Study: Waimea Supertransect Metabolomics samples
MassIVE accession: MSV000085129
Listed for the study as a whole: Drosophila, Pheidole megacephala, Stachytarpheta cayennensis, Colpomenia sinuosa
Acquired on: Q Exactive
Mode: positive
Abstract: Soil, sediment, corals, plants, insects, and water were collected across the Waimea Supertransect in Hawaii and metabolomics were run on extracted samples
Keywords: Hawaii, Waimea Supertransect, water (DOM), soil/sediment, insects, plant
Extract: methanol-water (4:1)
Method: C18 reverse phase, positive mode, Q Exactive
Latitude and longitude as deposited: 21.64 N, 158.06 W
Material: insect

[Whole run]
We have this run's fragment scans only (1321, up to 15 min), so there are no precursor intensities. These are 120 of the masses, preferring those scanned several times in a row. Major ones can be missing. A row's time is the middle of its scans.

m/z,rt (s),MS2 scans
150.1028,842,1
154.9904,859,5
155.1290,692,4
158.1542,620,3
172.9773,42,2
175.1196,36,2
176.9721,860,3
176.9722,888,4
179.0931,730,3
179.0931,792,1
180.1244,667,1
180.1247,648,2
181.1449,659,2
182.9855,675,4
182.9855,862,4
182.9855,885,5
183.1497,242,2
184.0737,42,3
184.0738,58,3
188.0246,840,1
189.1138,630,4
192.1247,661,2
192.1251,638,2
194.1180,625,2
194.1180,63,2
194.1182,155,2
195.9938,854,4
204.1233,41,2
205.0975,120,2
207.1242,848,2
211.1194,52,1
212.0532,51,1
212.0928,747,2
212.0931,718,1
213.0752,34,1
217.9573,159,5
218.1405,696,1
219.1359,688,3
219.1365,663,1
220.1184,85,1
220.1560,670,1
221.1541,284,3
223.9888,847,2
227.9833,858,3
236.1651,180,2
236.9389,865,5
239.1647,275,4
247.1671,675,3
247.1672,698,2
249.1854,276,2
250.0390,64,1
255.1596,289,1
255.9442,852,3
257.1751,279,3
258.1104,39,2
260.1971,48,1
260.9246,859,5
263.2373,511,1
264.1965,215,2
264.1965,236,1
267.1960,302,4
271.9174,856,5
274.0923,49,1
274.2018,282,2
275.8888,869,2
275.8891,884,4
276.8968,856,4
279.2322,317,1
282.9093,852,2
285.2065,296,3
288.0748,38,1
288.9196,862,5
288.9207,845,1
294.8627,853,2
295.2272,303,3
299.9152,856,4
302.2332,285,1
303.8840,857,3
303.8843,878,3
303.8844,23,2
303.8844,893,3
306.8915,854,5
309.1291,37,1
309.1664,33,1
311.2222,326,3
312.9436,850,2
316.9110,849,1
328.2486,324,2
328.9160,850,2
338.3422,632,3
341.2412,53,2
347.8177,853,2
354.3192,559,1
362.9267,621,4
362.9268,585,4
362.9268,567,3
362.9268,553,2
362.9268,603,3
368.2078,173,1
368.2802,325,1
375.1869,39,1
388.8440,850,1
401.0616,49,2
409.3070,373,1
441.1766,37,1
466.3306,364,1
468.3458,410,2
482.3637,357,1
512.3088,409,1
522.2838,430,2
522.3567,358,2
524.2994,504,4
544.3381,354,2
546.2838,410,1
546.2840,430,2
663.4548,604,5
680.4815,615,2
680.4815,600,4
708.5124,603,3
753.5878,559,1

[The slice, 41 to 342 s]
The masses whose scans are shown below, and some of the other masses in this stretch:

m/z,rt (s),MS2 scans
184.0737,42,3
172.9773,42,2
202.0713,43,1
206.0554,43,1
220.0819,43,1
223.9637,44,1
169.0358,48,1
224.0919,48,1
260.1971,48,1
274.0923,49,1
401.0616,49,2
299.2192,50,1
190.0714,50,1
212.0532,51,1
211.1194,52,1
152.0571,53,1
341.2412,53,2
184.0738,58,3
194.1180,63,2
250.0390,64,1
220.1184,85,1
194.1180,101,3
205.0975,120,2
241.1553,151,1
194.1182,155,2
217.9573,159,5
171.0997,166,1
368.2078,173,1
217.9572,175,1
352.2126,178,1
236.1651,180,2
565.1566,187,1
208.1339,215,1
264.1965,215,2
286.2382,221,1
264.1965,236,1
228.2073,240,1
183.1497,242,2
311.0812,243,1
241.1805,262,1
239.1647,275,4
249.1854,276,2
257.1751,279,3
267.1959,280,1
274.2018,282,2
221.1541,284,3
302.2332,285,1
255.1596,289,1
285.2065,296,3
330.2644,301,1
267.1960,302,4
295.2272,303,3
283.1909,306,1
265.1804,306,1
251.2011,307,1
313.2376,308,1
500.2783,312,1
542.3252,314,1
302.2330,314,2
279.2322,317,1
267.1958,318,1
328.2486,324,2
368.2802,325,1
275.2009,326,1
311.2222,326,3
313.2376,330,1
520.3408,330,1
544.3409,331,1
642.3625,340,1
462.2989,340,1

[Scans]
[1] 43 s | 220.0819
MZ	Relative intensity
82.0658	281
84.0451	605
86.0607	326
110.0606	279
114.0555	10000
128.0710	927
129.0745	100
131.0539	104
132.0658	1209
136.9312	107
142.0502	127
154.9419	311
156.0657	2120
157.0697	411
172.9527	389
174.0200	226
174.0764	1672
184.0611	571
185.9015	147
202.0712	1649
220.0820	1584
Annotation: [M+H]+ of C8H13NO6, probably 2-(1-carboxyethylamino)pentanedioic acid, CC(NC(CCC(=O)O)C(=O)O)C(=O)O. (p = 0.82). Class: Carboxylic acids and derivatives.
Assigned peaks:
- 84.0451 C4H6NO+
- 114.0555 C5H8NO2+
- 128.0710 C6H10NO2+ (loss of C2H4O4)
- 132.0658 C5H10NO3+ (loss of C3H4O3)
- 156.0657 C7H10NO3+ (loss of CH2O2 + H2O)
- 174.0764 C7H12NO4+ (loss of CH2O2)
- 184.0611 C8H10NO4+ (loss of 2 H2O)
- 202.0712 C8H12NO5+ (loss of H2O)
- 220.0820 C8H14NO6+ (precursor)
Possible structures for C8H13NO6 [M+H]+ (probability):
- 2-(1-carboxyethylamino)pentanedioic acid, CC(NC(CCC(=O)O)C(=O)O)C(=O)O, p=82%
- 2-(1-carboxypropylamino)butanedioic acid, CCC(NC(CC(=O)O)C(=O)O)C(=O)O, p=3%
- not listed, p=15%

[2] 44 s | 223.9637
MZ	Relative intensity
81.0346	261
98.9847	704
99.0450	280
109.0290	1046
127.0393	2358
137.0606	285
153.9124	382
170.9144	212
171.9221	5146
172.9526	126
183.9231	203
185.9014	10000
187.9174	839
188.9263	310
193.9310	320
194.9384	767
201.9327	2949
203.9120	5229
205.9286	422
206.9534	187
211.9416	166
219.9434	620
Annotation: Likely inorganic or metal-containing ion. (p = 0.80)

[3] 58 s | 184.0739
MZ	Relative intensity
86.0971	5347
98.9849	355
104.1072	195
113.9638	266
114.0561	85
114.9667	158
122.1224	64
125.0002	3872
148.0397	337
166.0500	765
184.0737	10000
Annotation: Level 2: Phosphocholine | C5H15NO4P | [M]+ | C[N+](C)(C)CCOP(=O)(O)O. Class: Organic nitrogen compounds > Organonitrogen compounds.
Assigned peaks:
- 86.0971 C5H12N+ (loss of H3PO4)
- 98.9849 H4O4P+ (loss of C5H11N)
- 104.1072 C5H14NO+ choline
- 125.0002 C2H6O4P+ (loss of C3H9N)
- 184.0737 C5H15NO4P+ (precursor)

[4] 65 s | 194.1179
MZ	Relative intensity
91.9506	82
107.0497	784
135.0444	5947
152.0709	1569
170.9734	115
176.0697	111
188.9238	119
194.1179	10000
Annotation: The ion is C11H16NO2+. (p = 0.99).
Assigned peaks:
- 107.0497 C7H7O+ (loss of C4H9NO)
- 135.0444 C8H7O2+ (loss of C3H9N)
- 152.0709 C8H10NO2+ (loss of C3H6)
- 194.1179 C11H16NO2+ (precursor)
Possible structures for C11H16NO2 [M]+ (probability):
- (4-carboxyphenyl)methyl-trimethylazanium, C[N+](C)(C)Cc1ccc(C(=O)O)cc1, p=15%
- C[N+](C)(C)CC(=O)c1ccc(O)cc1 (in silico), p=7%
- not listed, p=78%

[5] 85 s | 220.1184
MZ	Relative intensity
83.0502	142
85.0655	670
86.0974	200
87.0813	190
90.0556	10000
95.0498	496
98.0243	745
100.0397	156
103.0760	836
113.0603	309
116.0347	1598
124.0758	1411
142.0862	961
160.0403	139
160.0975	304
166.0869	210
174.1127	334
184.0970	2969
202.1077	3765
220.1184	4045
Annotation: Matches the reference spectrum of pantothenic acid. Formula C9H17NO5, ion [M+H]+, structure CC(C)(CO)C(O)C(=O)NCCC(=O)O. Compound class: Organic oxygen compounds / Organooxygen compounds.
Assigned peaks:
- 83.0502 C5H7O+
- 85.0655 C5H9O+
- 86.0974 C5H12N+
- 87.0813 C5H11O+
- 90.0556 C3H8NO2+
- 95.0498 C6H7O+
- 98.0243 C4H4NO2+
- 100.0397 C4H6NO2+
- 103.0760 C5H11O2+ (*C(O)C(C)(C)CO)
- 113.0603 C6H9O2+
- 116.0347 C4H6NO3+ (*C(=O)NCCC(=O)O)
- 124.0758 C7H10NO+
- 142.0862 C7H12NO2+ (loss of C2H6O3)
- 160.0975 C7H14NO3+ (*CNC(=O)C(O)C(C)(C)CO)
- 166.0869 C9H12NO2+ (loss of 3 H2O)
- 174.1127 C8H16NO3+ (loss of CH2O2)
- 184.0970 C9H14NO3+ (loss of 2 H2O)
- 202.1077 C9H16NO4+ (loss of H2O)
- 220.1184 C9H18NO5+ (precursor)

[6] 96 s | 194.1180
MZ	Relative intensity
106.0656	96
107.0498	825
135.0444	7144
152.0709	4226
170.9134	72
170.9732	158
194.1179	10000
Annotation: The ion is C11H16NO2+. (p = 1.00).
Assigned peaks:
- 107.0498 C7H7O+ (loss of C4H9NO)
- 135.0444 C8H7O2+ (loss of C3H9N)
- 152.0709 C8H10NO2+ (loss of C3H6)
- 194.1179 C11H16NO2+ (precursor)
Possible structures (probability):
- isoproterenol, CC(C)NCC(O)c1ccc(O)c(O)c1 as [M+H-H2O]+, p=14%
- 2-phenyl-2-(propan-2-ylamino)acetic acid, CC(C)NC(C(=O)O)c1ccccc1 as [M+H]+, p=6%
- (4-carboxyphenyl)methyl-trimethylazanium, C[N+](C)(C)Cc1ccc(C(=O)O)cc1 as [M]+, p=5%
- 2-phenyl-2-(propylamino)acetic acid, CCCNC(C(=O)O)c1ccccc1 as [M+H]+, p=4%
- not listed, p=71%

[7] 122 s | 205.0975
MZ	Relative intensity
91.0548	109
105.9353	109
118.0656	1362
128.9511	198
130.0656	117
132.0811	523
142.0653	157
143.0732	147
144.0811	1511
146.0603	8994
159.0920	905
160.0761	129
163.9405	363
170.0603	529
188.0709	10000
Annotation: C11H12N2O2, seen as [M+H]+. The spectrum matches Tryptophan, NC(Cc1c[nH]c2ccccc12)C(=O)O (MSI level 2). Alternative with the same formula: O=C(O)CNCc1c[nH]c2ccccc12. Belongs to Organoheterocyclic compounds / Indoles and derivatives.
Assigned peaks:
- 91.0548 C7H7+
- 118.0656 C8H8N+ (loss of C3H5NO2)
- 130.0656 C9H8N+ (loss of C2H5NO2)
- 132.0811 C9H10N+ (loss of C2H3NO2)
- 142.0653 C10H8N+ (loss of CH5NO2)
- 144.0811 C10H10N+ (loss of CH3NO2)
- 146.0603 C9H8NO+ (loss of C2H5NO)
- 159.0920 C10H11N2+ (loss of CH2O2)
- 160.0761 C10H10NO+ (loss of CH3NO)
- 170.0603 C11H8NO+ (loss of H2O + NH3)
- 188.0709 C11H10NO2+ (loss of NH3)

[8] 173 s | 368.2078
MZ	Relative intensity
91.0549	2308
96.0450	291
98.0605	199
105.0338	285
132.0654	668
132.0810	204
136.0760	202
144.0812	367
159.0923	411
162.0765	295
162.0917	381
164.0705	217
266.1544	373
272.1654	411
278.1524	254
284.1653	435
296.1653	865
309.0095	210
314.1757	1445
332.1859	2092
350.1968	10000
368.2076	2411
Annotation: Ion C19H30NO6+, likely [M+H]+ of C19H29NO6; structure open. (p = 0.76).
Assigned peaks:
- 91.0549 C7H7+
- 132.0654 C5H10NO3+
- 272.1654 C17H22NO2+
- 284.1653 C18H22NO2+
- 296.1653 C19H22NO2+
- 314.1757 C19H24NO3+ (loss of 3 H2O)
- 350.1968 C19H28NO5+ (loss of H2O)
- 368.2076 C19H30NO6+ (precursor)

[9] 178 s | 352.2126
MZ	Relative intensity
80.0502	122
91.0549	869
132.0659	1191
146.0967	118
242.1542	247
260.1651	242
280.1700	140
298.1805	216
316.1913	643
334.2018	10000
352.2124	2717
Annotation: Ion C19H30NO5+, likely [M+H]+ of C19H29NO5; structure open. (p = 0.96).
Assigned peaks:
- 91.0549 C7H7+
- 132.0659 C5H10NO3+
- 316.1913 C19H26NO3+ (loss of 2 H2O)
- 334.2018 C19H28NO4+ (loss of H2O)
- 352.2124 C19H30NO5+ (precursor)

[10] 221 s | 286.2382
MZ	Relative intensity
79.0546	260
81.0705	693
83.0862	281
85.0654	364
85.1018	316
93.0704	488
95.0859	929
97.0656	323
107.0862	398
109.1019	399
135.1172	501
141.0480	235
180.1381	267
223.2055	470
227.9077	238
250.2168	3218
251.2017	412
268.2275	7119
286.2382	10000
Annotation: Ion C16H32NO3+, likely [M+H]+ of C16H31NO3; structure open. (p = 0.83).
Assigned peaks:
- 81.0705 C6H9+
- 85.0654 C5H9O+
- 85.1018 C6H13+
- 93.0704 C7H9+
- 95.0859 C7H11+
- 97.0656 C6H9O+
- 107.0862 C8H11+
- 109.1019 C8H13+
- 135.1172 C10H15+
- 250.2168 C16H28NO+ (loss of 2 H2O)
- 251.2017 C16H27O2+ (loss of H2O + NH3)
- 268.2275 C16H30NO2+ (loss of H2O)
- 286.2382 C16H32NO3+ (precursor)

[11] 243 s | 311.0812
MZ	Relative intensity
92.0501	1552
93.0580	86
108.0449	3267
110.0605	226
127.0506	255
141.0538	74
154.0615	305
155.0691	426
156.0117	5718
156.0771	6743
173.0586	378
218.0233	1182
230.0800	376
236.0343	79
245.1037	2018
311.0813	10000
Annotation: C12H14N4O4S, seen as [M+H]+. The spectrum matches Sulfadimethoxine, c1(OC)cc(NS(=O)(=O)c2ccc(N)cc2)nc(OC)n1 (MSI level 2). Belongs to Benzene and substituted derivatives.
Assigned peaks:
- 92.0501 C6H6N+ (*c1ccc(N)cc1)
- 108.0449 C6H6NO+
- 110.0605 C6H8NO+
- 127.0506 C5H7N2O2+
- 154.0615 C6H8N3O2+ (*Nc1cc(OC)nc(OC)n1)
- 156.0117 C6H6NO2S+ (*S(=O)(=O)c1ccc(N)cc1)
- 156.0771 C6H10N3O2+ (*Nc1cc(OC)nc(OC)n1)
- 218.0233 C6H8N3O4S+ (*S(=O)(=O)Nc1cc(OC)nc(OC)n1)
- 245.1037 C12H13N4O2+ (loss of H2O2S)
- 311.0813 C12H15N4O4S+ (precursor)

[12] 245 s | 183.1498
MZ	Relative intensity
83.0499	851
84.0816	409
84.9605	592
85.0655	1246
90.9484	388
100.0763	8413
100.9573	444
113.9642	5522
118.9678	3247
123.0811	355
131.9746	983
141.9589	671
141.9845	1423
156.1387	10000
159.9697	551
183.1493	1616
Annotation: Ion C10H19N2O+, likely [M+H]+ of C10H18N2O; structure open. (p = 0.94).
Assigned peaks:
- 83.0499 C5H7O+
- 84.0816 C5H10N+ (loss of C5H9NO)
- 85.0655 C5H9O+ (loss of C5H10N2)
- 100.0763 C5H10NO+ (loss of C5H9N)
- 156.1387 C9H18NO+ (loss of HCN)
- 183.1493 C10H19N2O+ (precursor)

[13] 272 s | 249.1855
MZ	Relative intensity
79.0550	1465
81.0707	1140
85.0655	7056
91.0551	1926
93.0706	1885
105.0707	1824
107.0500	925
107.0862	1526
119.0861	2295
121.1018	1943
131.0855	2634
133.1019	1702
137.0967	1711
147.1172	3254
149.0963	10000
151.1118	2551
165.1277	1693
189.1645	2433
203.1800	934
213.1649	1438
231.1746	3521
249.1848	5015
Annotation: The ion is C16H25O2+. (p = 1.00).
Assigned peaks:
- 79.0550 C6H7+
- 81.0707 C6H9+
- 85.0655 C5H9O+
- 91.0551 C7H7+
- 93.0706 C7H9+
- 105.0707 C8H9+
- 107.0500 C7H7O+
- 107.0862 C8H11+
- 119.0861 C9H11+
- 121.1018 C9H13+
- 131.0855 C10H11+
- 133.1019 C10H13+
- 137.0967 C9H13O+
- 147.1172 C11H15+
- 149.0963 C10H13O+
- 151.1118 C10H15O+ (loss of C6H10O)
- 165.1277 C11H17O+ (loss of C5H8O)
- 189.1645 C14H21+ (loss of C2H4O2)
- 203.1800 C15H23+ (loss of CH2O2)
- 213.1649 C16H21+ (loss of 2 H2O)
- 231.1746 C16H23O+ (loss of H2O)
- 249.1848 C16H25O2+ (precursor)

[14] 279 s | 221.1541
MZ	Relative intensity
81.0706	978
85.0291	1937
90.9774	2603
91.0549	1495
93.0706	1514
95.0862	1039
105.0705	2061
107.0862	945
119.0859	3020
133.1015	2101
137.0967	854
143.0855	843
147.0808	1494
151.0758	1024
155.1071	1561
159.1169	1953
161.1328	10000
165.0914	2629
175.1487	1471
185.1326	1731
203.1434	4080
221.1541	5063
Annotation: The ion is C14H21O2+. (p = 1.00).
Assigned peaks:
- 81.0706 C6H9+
- 85.0291 C4H5O2+
- 91.0549 C7H7+
- 93.0706 C7H9+
- 95.0862 C7H11+
- 105.0705 C8H9+
- 107.0862 C8H11+
- 119.0859 C9H11+
- 133.1015 C10H13+ (loss of C4H8O2)
- 137.0967 C9H13O+ (loss of C5H8O)
- 143.0855 C11H11+
- 147.0808 C10H11O+ (loss of C4H10O)
- 151.0758 C9H11O2+ (loss of C5H10)
- 155.1071 C9H15O2+ (loss of C5H6)
- 159.1169 C12H15+ (loss of C2H6O2)
- 161.1328 C12H17+ (loss of C2H4O2)
- 165.0914 C10H13O2+ (loss of C4H8)
- 175.1487 C13H19+ (loss of CH2O2)
- 185.1326 C14H17+ (loss of 2 H2O)
- 203.1434 C14H19O+ (loss of H2O)
- 221.1541 C14H21O2+ (precursor)

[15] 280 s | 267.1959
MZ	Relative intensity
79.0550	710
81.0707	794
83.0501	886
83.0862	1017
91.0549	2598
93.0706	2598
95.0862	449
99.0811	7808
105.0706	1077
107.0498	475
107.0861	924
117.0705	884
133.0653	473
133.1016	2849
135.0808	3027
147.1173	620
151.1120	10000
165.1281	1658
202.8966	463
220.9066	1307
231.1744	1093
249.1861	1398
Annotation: The ion is C16H27O3+. (p = 1.00).
Assigned peaks:
- 79.0550 C6H7+
- 81.0707 C6H9+
- 83.0501 C5H7O+
- 83.0862 C6H11+
- 91.0549 C7H7+
- 93.0706 C7H9+
- 95.0862 C7H11+
- 99.0811 C6H11O+
- 105.0706 C8H9+
- 107.0498 C7H7O+
- 107.0861 C8H11+
- 117.0705 C9H9+
- 133.0653 C9H9O+
- 133.1016 C10H13+
- 135.0808 C9H11O+
- 147.1173 C11H15+
- 151.1120 C10H15O+
- 165.1281 C11H17O+
- 249.1861 C16H25O2+ (loss of H2O)

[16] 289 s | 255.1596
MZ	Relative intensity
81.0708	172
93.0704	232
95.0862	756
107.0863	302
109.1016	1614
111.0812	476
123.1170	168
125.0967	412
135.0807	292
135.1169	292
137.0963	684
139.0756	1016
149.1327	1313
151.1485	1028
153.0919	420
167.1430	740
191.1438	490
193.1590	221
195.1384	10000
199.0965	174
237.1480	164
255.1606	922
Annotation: The ion is C14H23O4+. (p = 0.99).
Assigned peaks:
- 95.0862 C7H11+
- 109.1016 C8H13+
- 111.0812 C7H11O+
- 125.0967 C8H13O+
- 137.0963 C9H13O+
- 139.0756 C8H11O2+
- 149.1327 C11H17+
- 151.1485 C11H19+
- 153.0919 C9H13O2+
- 167.1430 C11H19O+ (loss of C3H4O3)
- 191.1438 C13H19O+ (loss of CH2O2 + H2O)
- 195.1384 C12H19O2+ (loss of C2H4O2)
- 255.1606 C14H23O4+ (precursor)

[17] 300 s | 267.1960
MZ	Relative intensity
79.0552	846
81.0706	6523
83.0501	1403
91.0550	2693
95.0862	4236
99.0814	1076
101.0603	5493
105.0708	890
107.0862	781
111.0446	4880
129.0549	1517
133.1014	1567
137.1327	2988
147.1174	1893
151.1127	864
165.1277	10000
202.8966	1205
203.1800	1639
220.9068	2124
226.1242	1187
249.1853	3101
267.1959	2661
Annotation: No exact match. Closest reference: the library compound, CC(=O)CCCCC(=O)CCCCC(=O)O ([M+H-H2O]+ 211.1329), shifted by +56.0626 (+C4H8). That gives C16H27O3+. The link is tentative.
Assigned peaks:
- 79.0552 C6H7+
- 81.0706 C6H9+
- 83.0501 C5H7O+
- 91.0550 C7H7+
- 95.0862 C7H11+
- 99.0814 C6H11O+
- 101.0603 C5H9O2+
- 105.0708 C8H9+
- 107.0862 C8H11+
- 111.0446 C6H7O2+
- 129.0549 C6H9O3+
- 133.1014 C10H13+
- 137.1327 C10H17+
- 147.1174 C11H15+
- 151.1127 C10H15O+
- 165.1277 C11H17O+
- 203.1800 C15H23+ (loss of CH2O2 + H2O)
- 249.1853 C16H25O2+ (loss of H2O)
- 267.1959 C16H27O3+ (precursor)

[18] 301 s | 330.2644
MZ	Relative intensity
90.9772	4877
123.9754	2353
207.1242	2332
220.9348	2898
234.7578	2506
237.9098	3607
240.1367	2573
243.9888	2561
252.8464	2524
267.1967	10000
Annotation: The ion is C18H36NO4+.

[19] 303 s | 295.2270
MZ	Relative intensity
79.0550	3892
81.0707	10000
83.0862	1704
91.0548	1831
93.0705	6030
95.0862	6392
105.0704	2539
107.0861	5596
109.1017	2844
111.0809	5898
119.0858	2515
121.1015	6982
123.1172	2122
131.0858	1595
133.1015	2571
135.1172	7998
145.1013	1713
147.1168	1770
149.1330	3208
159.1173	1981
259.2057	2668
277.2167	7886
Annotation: The ion is C18H31O3+. (p = 1.00).
Assigned peaks:
- 79.0550 C6H7+
- 81.0707 C6H9+
- 83.0862 C6H11+
- 91.0548 C7H7+
- 93.0705 C7H9+
- 95.0862 C7H11+
- 105.0704 C8H9+
- 107.0861 C8H11+
- 109.1017 C8H13+
- 111.0809 C7H11O+
- 119.0858 C9H11+
- 121.1015 C9H13+
- 123.1172 C9H15+
- 131.0858 C10H11+
- 133.1015 C10H13+
- 135.1172 C10H15+
- 145.1013 C11H13+
- 147.1168 C11H15+
- 149.1330 C11H17+
- 159.1173 C12H15+
- 277.2167 C18H29O2+ (loss of H2O)

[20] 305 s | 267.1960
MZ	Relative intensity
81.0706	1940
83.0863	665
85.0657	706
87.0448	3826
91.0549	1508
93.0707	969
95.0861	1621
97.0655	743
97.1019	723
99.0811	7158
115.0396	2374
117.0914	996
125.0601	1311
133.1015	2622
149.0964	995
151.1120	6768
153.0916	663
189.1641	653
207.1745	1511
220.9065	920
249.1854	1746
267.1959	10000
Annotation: The ion is C16H27O3+. (p = 0.99).
Assigned peaks:
- 81.0706 C6H9+
- 83.0863 C6H11+
- 85.0657 C5H9O+
- 87.0448 C4H7O2+
- 91.0549 C7H7+
- 93.0707 C7H9+
- 95.0861 C7H11+
- 97.0655 C6H9O+
- 97.1019 C7H13+
- 99.0811 C6H11O+
- 115.0396 C5H7O3+
- 117.0914 C6H13O2+
- 125.0601 C7H9O2+
- 133.1015 C10H13+
- 149.0964 C10H13O+
- 151.1120 C10H15O+
- 153.0916 C9H13O2+
- 189.1641 C14H21+ (loss of C2H6O3)
- 207.1745 C14H23O+ (loss of C2H4O2)
- 249.1854 C16H25O2+ (loss of H2O)
- 267.1959 C16H27O3+ (precursor)

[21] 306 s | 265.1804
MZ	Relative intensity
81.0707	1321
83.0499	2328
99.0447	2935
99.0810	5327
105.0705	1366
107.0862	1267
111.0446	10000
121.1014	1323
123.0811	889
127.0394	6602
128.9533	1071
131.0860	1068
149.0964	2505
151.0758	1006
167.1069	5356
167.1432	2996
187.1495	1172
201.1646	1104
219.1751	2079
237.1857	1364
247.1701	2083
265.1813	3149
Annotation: The ion is C16H25O3+. (p = 0.99).
Assigned peaks:
- 81.0707 C6H9+
- 83.0499 C5H7O+
- 99.0447 C5H7O2+
- 99.0810 C6H11O+
- 105.0705 C8H9+
- 107.0862 C8H11+
- 111.0446 C6H7O2+
- 121.1014 C9H13+
- 123.0811 C8H11O+
- 127.0394 C6H7O3+
- 131.0860 C10H11+
- 149.0964 C10H13O+
- 151.0758 C9H11O2+
- 167.1069 C10H15O2+ (loss of C6H10O)
- 167.1432 C11H19O+ (loss of C5H6O2)
- 187.1495 C14H19+ (loss of C2H6O3)
- 201.1646 C15H21+ (loss of CH2O2 + H2O)
- 219.1751 C15H23O+ (loss of CH2O2)
- 237.1857 C15H25O2+ (loss of CO)
- 247.1701 C16H23O2+ (loss of H2O)
- 265.1813 C16H25O3+ (precursor)

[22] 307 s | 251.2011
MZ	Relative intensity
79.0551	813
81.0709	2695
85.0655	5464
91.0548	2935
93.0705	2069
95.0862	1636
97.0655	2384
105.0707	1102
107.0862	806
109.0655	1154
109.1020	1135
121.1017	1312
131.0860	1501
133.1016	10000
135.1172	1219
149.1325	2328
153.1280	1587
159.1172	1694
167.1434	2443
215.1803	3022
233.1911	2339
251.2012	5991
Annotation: The ion is C16H27O2+. (p = 0.99).
Assigned peaks:
- 79.0551 C6H7+
- 81.0709 C6H9+
- 85.0655 C5H9O+
- 91.0548 C7H7+
- 93.0705 C7H9+
- 95.0862 C7H11+
- 97.0655 C6H9O+
- 105.0707 C8H9+
- 107.0862 C8H11+
- 109.0655 C7H9O+
- 109.1020 C8H13+
- 121.1017 C9H13+
- 131.0860 C10H11+
- 133.1016 C10H13+
- 135.1172 C10H15+
- 149.1325 C11H17+
- 153.1280 C10H17O+ (loss of C6H10O)
- 167.1434 C11H19O+ (loss of C5H8O)
- 215.1803 C16H23+ (loss of 2 H2O)
- 233.1911 C16H25O+ (loss of H2O)
- 251.2012 C16H27O2+ (precursor)

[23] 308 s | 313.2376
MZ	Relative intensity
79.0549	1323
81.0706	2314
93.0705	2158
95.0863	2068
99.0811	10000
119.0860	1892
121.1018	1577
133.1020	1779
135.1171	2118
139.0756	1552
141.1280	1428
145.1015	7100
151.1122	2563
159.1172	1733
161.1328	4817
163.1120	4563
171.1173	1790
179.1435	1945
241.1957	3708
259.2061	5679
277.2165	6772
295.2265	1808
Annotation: The ion is C18H33O4+. (p = 0.99).
Assigned peaks:
- 79.0549 C6H7+
- 81.0706 C6H9+
- 93.0705 C7H9+
- 95.0863 C7H11+
- 99.0811 C6H11O+
- 119.0860 C9H11+
- 121.1018 C9H13+
- 133.1020 C10H13+
- 135.1171 C10H15+
- 139.0756 C8H11O2+
- 141.1280 C9H17O+
- 145.1015 C11H13+
- 151.1122 C10H15O+
- 159.1172 C12H15+
- 161.1328 C12H17+
- 163.1120 C11H15O+
- 171.1173 C13H15+
- 179.1435 C12H19O+
- 241.1957 C18H25+
- 259.2061 C18H27O+ (loss of 3 H2O)

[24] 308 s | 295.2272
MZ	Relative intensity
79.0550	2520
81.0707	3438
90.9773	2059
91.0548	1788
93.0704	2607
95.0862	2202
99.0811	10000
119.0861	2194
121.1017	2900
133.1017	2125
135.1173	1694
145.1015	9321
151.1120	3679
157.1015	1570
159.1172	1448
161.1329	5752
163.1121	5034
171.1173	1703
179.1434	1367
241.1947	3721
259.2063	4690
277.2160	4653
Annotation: The ion is C18H31O3+. (p = 1.00).
Assigned peaks:
- 79.0550 C6H7+
- 81.0707 C6H9+
- 91.0548 C7H7+
- 93.0704 C7H9+
- 95.0862 C7H11+
- 99.0811 C6H11O+
- 119.0861 C9H11+
- 121.1017 C9H13+
- 133.1017 C10H13+
- 135.1173 C10H15+
- 145.1015 C11H13+
- 151.1120 C10H15O+
- 157.1015 C12H13+
- 159.1172 C12H15+
- 161.1329 C12H17+
- 163.1121 C11H15O+
- 179.1434 C12H19O+
- 259.2063 C18H27O+ (loss of 2 H2O)

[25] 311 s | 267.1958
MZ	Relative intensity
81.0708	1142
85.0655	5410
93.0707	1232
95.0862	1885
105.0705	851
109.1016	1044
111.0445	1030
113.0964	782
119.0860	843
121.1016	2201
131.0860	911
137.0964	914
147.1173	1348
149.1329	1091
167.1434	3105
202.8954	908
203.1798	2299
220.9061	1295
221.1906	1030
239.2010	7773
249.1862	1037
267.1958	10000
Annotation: The ion is C16H27O3+. (p = 0.95).
Assigned peaks:
- 81.0708 C6H9+
- 85.0655 C5H9O+
- 93.0707 C7H9+
- 95.0862 C7H11+
- 105.0705 C8H9+
- 109.1016 C8H13+
- 111.0445 C6H7O2+
- 113.0964 C7H13O+
- 119.0860 C9H11+
- 121.1016 C9H13+
- 131.0860 C10H11+
- 137.0964 C9H13O+
- 147.1173 C11H15+
- 149.1329 C11H17+
- 167.1434 C11H19O+
- 203.1798 C15H23+ (loss of CH2O2 + H2O)
- 221.1906 C15H25O+ (loss of CH2O2)
- 239.2010 C15H27O2+ (loss of CO)
- 249.1862 C16H25O2+ (loss of H2O)
- 267.1958 C16H27O3+ (precursor)

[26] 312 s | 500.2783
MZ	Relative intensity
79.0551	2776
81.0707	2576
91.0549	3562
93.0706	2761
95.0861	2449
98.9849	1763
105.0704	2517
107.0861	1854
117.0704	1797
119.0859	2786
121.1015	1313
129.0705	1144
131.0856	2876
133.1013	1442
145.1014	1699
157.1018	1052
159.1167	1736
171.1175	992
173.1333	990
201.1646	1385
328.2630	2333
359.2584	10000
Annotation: Fragments are those of a lysophosphatidylethanolamine. Mass fits LPE 20:5, C25H42NO7P, as [M+H]+.
Assigned peaks:
- 79.0551 C6H7+
- 81.0707 C6H9+
- 91.0549 C7H7+
- 93.0706 C7H9+
- 95.0861 C7H11+
- 98.9849 H4O4P+
- 105.0704 C8H9+
- 107.0861 C8H11+
- 117.0704 C9H9+
- 119.0859 C9H11+
- 121.1015 C9H13+
- 129.0705 C10H9+
- 131.0856 C10H11+
- 133.1013 C10H13+
- 145.1014 C11H13+
- 157.1018 C12H13+
- 159.1167 C12H15+
- 171.1175 C13H15+
- 173.1333 C13H17+
- 201.1646 C15H21+

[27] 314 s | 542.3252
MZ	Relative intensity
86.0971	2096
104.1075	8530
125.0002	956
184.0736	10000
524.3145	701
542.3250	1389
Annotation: LPC 20:5, C28H48NO7P, [M+H]+; lysophosphatidylcholine by its class-specific fragments.
Assigned peaks:
- 86.0971 C5H12N+
- 104.1075 C5H14NO+
- 125.0002 C2H6O4P+
- 184.0736 C5H15NO4P+
- 524.3145 C28H47NO6P+ (loss of H2O)
- 542.3250 C28H49NO7P+ (precursor)

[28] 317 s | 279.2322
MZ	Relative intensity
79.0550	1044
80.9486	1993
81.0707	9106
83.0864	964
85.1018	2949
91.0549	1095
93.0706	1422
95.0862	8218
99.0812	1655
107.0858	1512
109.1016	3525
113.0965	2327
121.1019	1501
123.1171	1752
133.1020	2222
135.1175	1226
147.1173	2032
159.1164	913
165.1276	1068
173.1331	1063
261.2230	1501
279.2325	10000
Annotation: The ion is C18H31O2+. (p = 1.00).
Assigned peaks:
- 79.0550 C6H7+
- 81.0707 C6H9+
- 83.0864 C6H11+
- 85.1018 C6H13+
- 91.0549 C7H7+
- 93.0706 C7H9+
- 95.0862 C7H11+
- 99.0812 C6H11O+
- 107.0858 C8H11+
- 109.1016 C8H13+
- 113.0965 C7H13O+
- 121.1019 C9H13+
- 123.1171 C9H15+
- 133.1020 C10H13+
- 135.1175 C10H15+
- 147.1173 C11H15+
- 165.1276 C11H17O+
- 261.2230 C18H29O+ (loss of H2O)
- 279.2325 C18H31O2+ (precursor)

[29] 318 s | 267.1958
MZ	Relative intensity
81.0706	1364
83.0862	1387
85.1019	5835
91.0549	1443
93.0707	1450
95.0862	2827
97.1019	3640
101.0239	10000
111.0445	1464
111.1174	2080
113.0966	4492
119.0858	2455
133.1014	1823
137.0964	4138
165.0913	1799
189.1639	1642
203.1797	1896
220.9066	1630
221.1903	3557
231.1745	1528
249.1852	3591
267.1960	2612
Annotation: The ion is C16H27O3+. (p = 0.99).
Assigned peaks:
- 81.0706 C6H9+
- 83.0862 C6H11+
- 85.1019 C6H13+
- 91.0549 C7H7+
- 93.0707 C7H9+
- 95.0862 C7H11+
- 97.1019 C7H13+
- 101.0239 C4H5O3+
- 111.0445 C6H7O2+
- 111.1174 C8H15+
- 113.0966 C7H13O+
- 119.0858 C9H11+
- 133.1014 C10H13+
- 137.0964 C9H13O+
- 165.0913 C10H13O2+
- 189.1639 C14H21+ (loss of C2H6O3)
- 203.1797 C15H23+ (loss of CH2O2 + H2O)
- 221.1903 C15H25O+ (loss of CH2O2)
- 231.1745 C16H23O+ (loss of 2 H2O)
- 249.1852 C16H25O2+ (loss of H2O)
- 267.1960 C16H27O3+ (precursor)

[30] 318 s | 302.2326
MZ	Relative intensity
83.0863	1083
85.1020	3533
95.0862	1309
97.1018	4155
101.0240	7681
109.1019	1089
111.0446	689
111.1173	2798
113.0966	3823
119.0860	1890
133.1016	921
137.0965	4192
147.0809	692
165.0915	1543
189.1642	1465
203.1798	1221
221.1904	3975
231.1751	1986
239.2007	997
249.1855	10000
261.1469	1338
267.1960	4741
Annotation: Tentatively Koninginin A, CCCCCCC1OC23OC1CCC2C(O)CCC3O or a related isomer (C16H28O4, [M+NH4]+). (p = 0.55).
Assigned peaks:
- 83.0863 C6H11+
- 85.1020 C6H13+
- 95.0862 C7H11+
- 97.1018 C7H13+
- 101.0240 C4H5O3+
- 109.1019 C8H13+
- 111.0446 C6H7O2+
- 111.1173 C8H15+
- 113.0966 C7H13O+
- 119.0860 C9H11+
- 133.1016 C10H13+
- 137.0965 C9H13O+
- 147.0809 C10H11O+
- 165.0915 C10H13O2+
- 189.1642 C14H21+
- 203.1798 C15H23+
- 221.1904 C15H25O+
- 231.1751 C16H23O+
- 249.1855 C16H25O2+ (loss of 2 H2O + NH3)
- 267.1960 C16H27O3+ (loss of H2O + NH3)
Possible structures for C16H28O4 [M+NH4]+ (probability):
- Koninginin A, CCCCCCC1OC23OC1CCC2C(O)CCC3O, p=27%
- not listed, p=73%

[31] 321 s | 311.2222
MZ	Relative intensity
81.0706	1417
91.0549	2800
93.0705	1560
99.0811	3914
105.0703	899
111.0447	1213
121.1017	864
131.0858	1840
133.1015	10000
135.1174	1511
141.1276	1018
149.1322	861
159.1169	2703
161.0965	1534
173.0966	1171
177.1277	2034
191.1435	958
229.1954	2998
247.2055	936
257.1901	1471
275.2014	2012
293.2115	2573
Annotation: The ion is C18H31O4+. (p = 1.00).
Assigned peaks:
- 81.0706 C6H9+
- 91.0549 C7H7+
- 93.0705 C7H9+
- 99.0811 C6H11O+
- 105.0703 C8H9+
- 111.0447 C6H7O2+
- 121.1017 C9H13+
- 131.0858 C10H11+
- 133.1015 C10H13+
- 135.1174 C10H15+
- 141.1276 C9H17O+
- 159.1169 C12H15+
- 161.0965 C11H13O+
- 177.1277 C12H17O+
- 191.1435 C13H19O+
- 229.1954 C17H25+
- 275.2014 C18H27O2+ (loss of 2 H2O)
- 293.2115 C18H29O3+ (loss of H2O)

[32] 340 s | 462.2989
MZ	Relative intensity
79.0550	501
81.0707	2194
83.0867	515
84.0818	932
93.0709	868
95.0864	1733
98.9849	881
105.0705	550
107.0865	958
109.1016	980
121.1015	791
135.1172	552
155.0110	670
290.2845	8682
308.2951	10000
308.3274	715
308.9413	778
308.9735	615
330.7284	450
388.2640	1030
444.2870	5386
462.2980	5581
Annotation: The ion is C23H45NO6P+.

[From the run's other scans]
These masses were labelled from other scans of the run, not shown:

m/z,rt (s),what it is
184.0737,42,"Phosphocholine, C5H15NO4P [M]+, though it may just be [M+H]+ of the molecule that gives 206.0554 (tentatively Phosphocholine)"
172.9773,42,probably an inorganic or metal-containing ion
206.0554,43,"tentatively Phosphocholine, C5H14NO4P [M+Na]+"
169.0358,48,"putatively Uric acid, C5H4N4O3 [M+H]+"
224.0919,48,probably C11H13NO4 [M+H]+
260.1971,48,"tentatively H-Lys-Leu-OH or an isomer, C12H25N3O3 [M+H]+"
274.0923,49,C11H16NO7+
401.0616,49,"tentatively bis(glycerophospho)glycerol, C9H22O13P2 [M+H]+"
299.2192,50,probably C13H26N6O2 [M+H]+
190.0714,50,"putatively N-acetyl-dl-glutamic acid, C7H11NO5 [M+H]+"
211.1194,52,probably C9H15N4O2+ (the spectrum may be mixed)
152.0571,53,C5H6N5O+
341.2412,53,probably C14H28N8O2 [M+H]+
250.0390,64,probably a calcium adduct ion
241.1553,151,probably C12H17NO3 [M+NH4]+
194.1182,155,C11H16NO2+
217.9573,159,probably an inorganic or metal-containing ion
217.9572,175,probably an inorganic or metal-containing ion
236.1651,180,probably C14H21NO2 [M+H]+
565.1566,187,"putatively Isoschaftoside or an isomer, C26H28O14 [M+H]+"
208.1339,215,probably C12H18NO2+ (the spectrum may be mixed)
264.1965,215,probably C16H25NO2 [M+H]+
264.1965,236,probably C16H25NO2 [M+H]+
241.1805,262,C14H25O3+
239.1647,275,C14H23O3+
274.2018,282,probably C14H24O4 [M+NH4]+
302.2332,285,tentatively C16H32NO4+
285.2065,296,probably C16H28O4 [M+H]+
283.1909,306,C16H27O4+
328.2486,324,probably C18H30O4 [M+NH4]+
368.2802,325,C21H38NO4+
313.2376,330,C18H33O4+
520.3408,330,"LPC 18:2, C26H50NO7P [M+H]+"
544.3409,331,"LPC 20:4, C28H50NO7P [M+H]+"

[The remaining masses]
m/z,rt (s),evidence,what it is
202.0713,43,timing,probably [M+H-H2O]+ of the molecule that gives 220.0819 (likely 2-(1-carboxyethylamino)pentanedioic acid)
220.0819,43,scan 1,"likely 2-(1-carboxyethylamino)pentanedioic acid, C8H13NO6 [M+H]+"
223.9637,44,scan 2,probably an inorganic or metal-containing ion
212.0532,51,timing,probably [M+Na]+ of the molecule that gives 190.0714 (putatively N-acetyl-dl-glutamic acid)
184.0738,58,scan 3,"putatively Phosphocholine, C5H15NO4P [M]+"
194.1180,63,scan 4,C11H16NO2+
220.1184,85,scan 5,"putatively pantothenic acid, C9H17NO5 [M+H]+"
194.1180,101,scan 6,C11H16NO2+
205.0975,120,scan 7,"putatively Tryptophan or an isomer, C11H12N2O2 [M+H]+"
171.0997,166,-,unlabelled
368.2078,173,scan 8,probably C19H29NO6 [M+H]+
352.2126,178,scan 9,probably C19H29NO5 [M+H]+
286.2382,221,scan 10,probably C16H31NO3 [M+H]+
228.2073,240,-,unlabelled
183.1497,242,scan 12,probably C10H18N2O [M+H]+
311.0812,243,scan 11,"putatively Sulfadimethoxine, C12H14N4O4S [M+H]+, often an added standard"
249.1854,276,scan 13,C16H25O2+
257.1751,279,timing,probably [M+H]+ of the molecule that gives 274.2018 (C14H24O4)
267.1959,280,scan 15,C16H27O3+
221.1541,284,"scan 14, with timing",probably [M+H-2H2O]+ of the molecule that gives 274.2018 (C14H24O4)
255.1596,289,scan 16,C14H23O4+
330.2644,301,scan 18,probably C18H36NO4+
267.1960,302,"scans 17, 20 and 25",C16H27O3+
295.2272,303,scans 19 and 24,C18H31O3+
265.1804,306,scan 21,C16H25O3+
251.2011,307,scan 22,C16H27O2+
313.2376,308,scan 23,C18H33O4+
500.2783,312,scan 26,"LPE 20:5, C25H42NO7P [M+H]+"
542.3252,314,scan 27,"LPC 20:5, C28H48NO7P [M+H]+"
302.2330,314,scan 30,"tentatively Koninginin A or an isomer, C16H28O4 [M+NH4]+"
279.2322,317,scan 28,C18H31O2+
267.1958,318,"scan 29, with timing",probably [M+H-H2O]+ of the molecule that gives 302.2330 (tentatively Koninginin A or an isomer)
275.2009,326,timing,probably [M+H-2H2O]+ of the molecule that gives 328.2486 (C18H30O4)
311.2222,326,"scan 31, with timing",probably [M+H]+ of the molecule that gives 328.2486 (C18H30O4)
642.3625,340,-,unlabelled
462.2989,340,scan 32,probably C23H45NO6P+

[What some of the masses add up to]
- At 43 s, 2 masses probably come from one molecule, likely 2-(1-carboxyethylamino)pentanedioic acid (C8H13NO6): 220.0819 [M+H]+ and 202.0713 [M+H-H2O]+.
- At 50 s, 2 masses probably come from one molecule, putatively N-acetyl-dl-glutamic acid (C7H11NO5): 190.0714 [M+H]+ and 212.0532 [M+Na]+.
- At 282 s, 3 masses probably come from one molecule, C14H24O4: 274.2018 [M+NH4]+, 257.1751 [M+H]+ and 221.1541 [M+H-2H2O]+.
- At 314 s, 2 masses probably come from one molecule, tentatively Koninginin A or an isomer (C16H28O4): 302.2330 [M+NH4]+ and 267.1958 [M+H-H2O]+.
- At 324 s, 3 masses probably come from one molecule, C18H30O4: 328.2486 [M+NH4]+, 311.2222 [M+H]+ and 275.2009 [M+H-2H2O]+.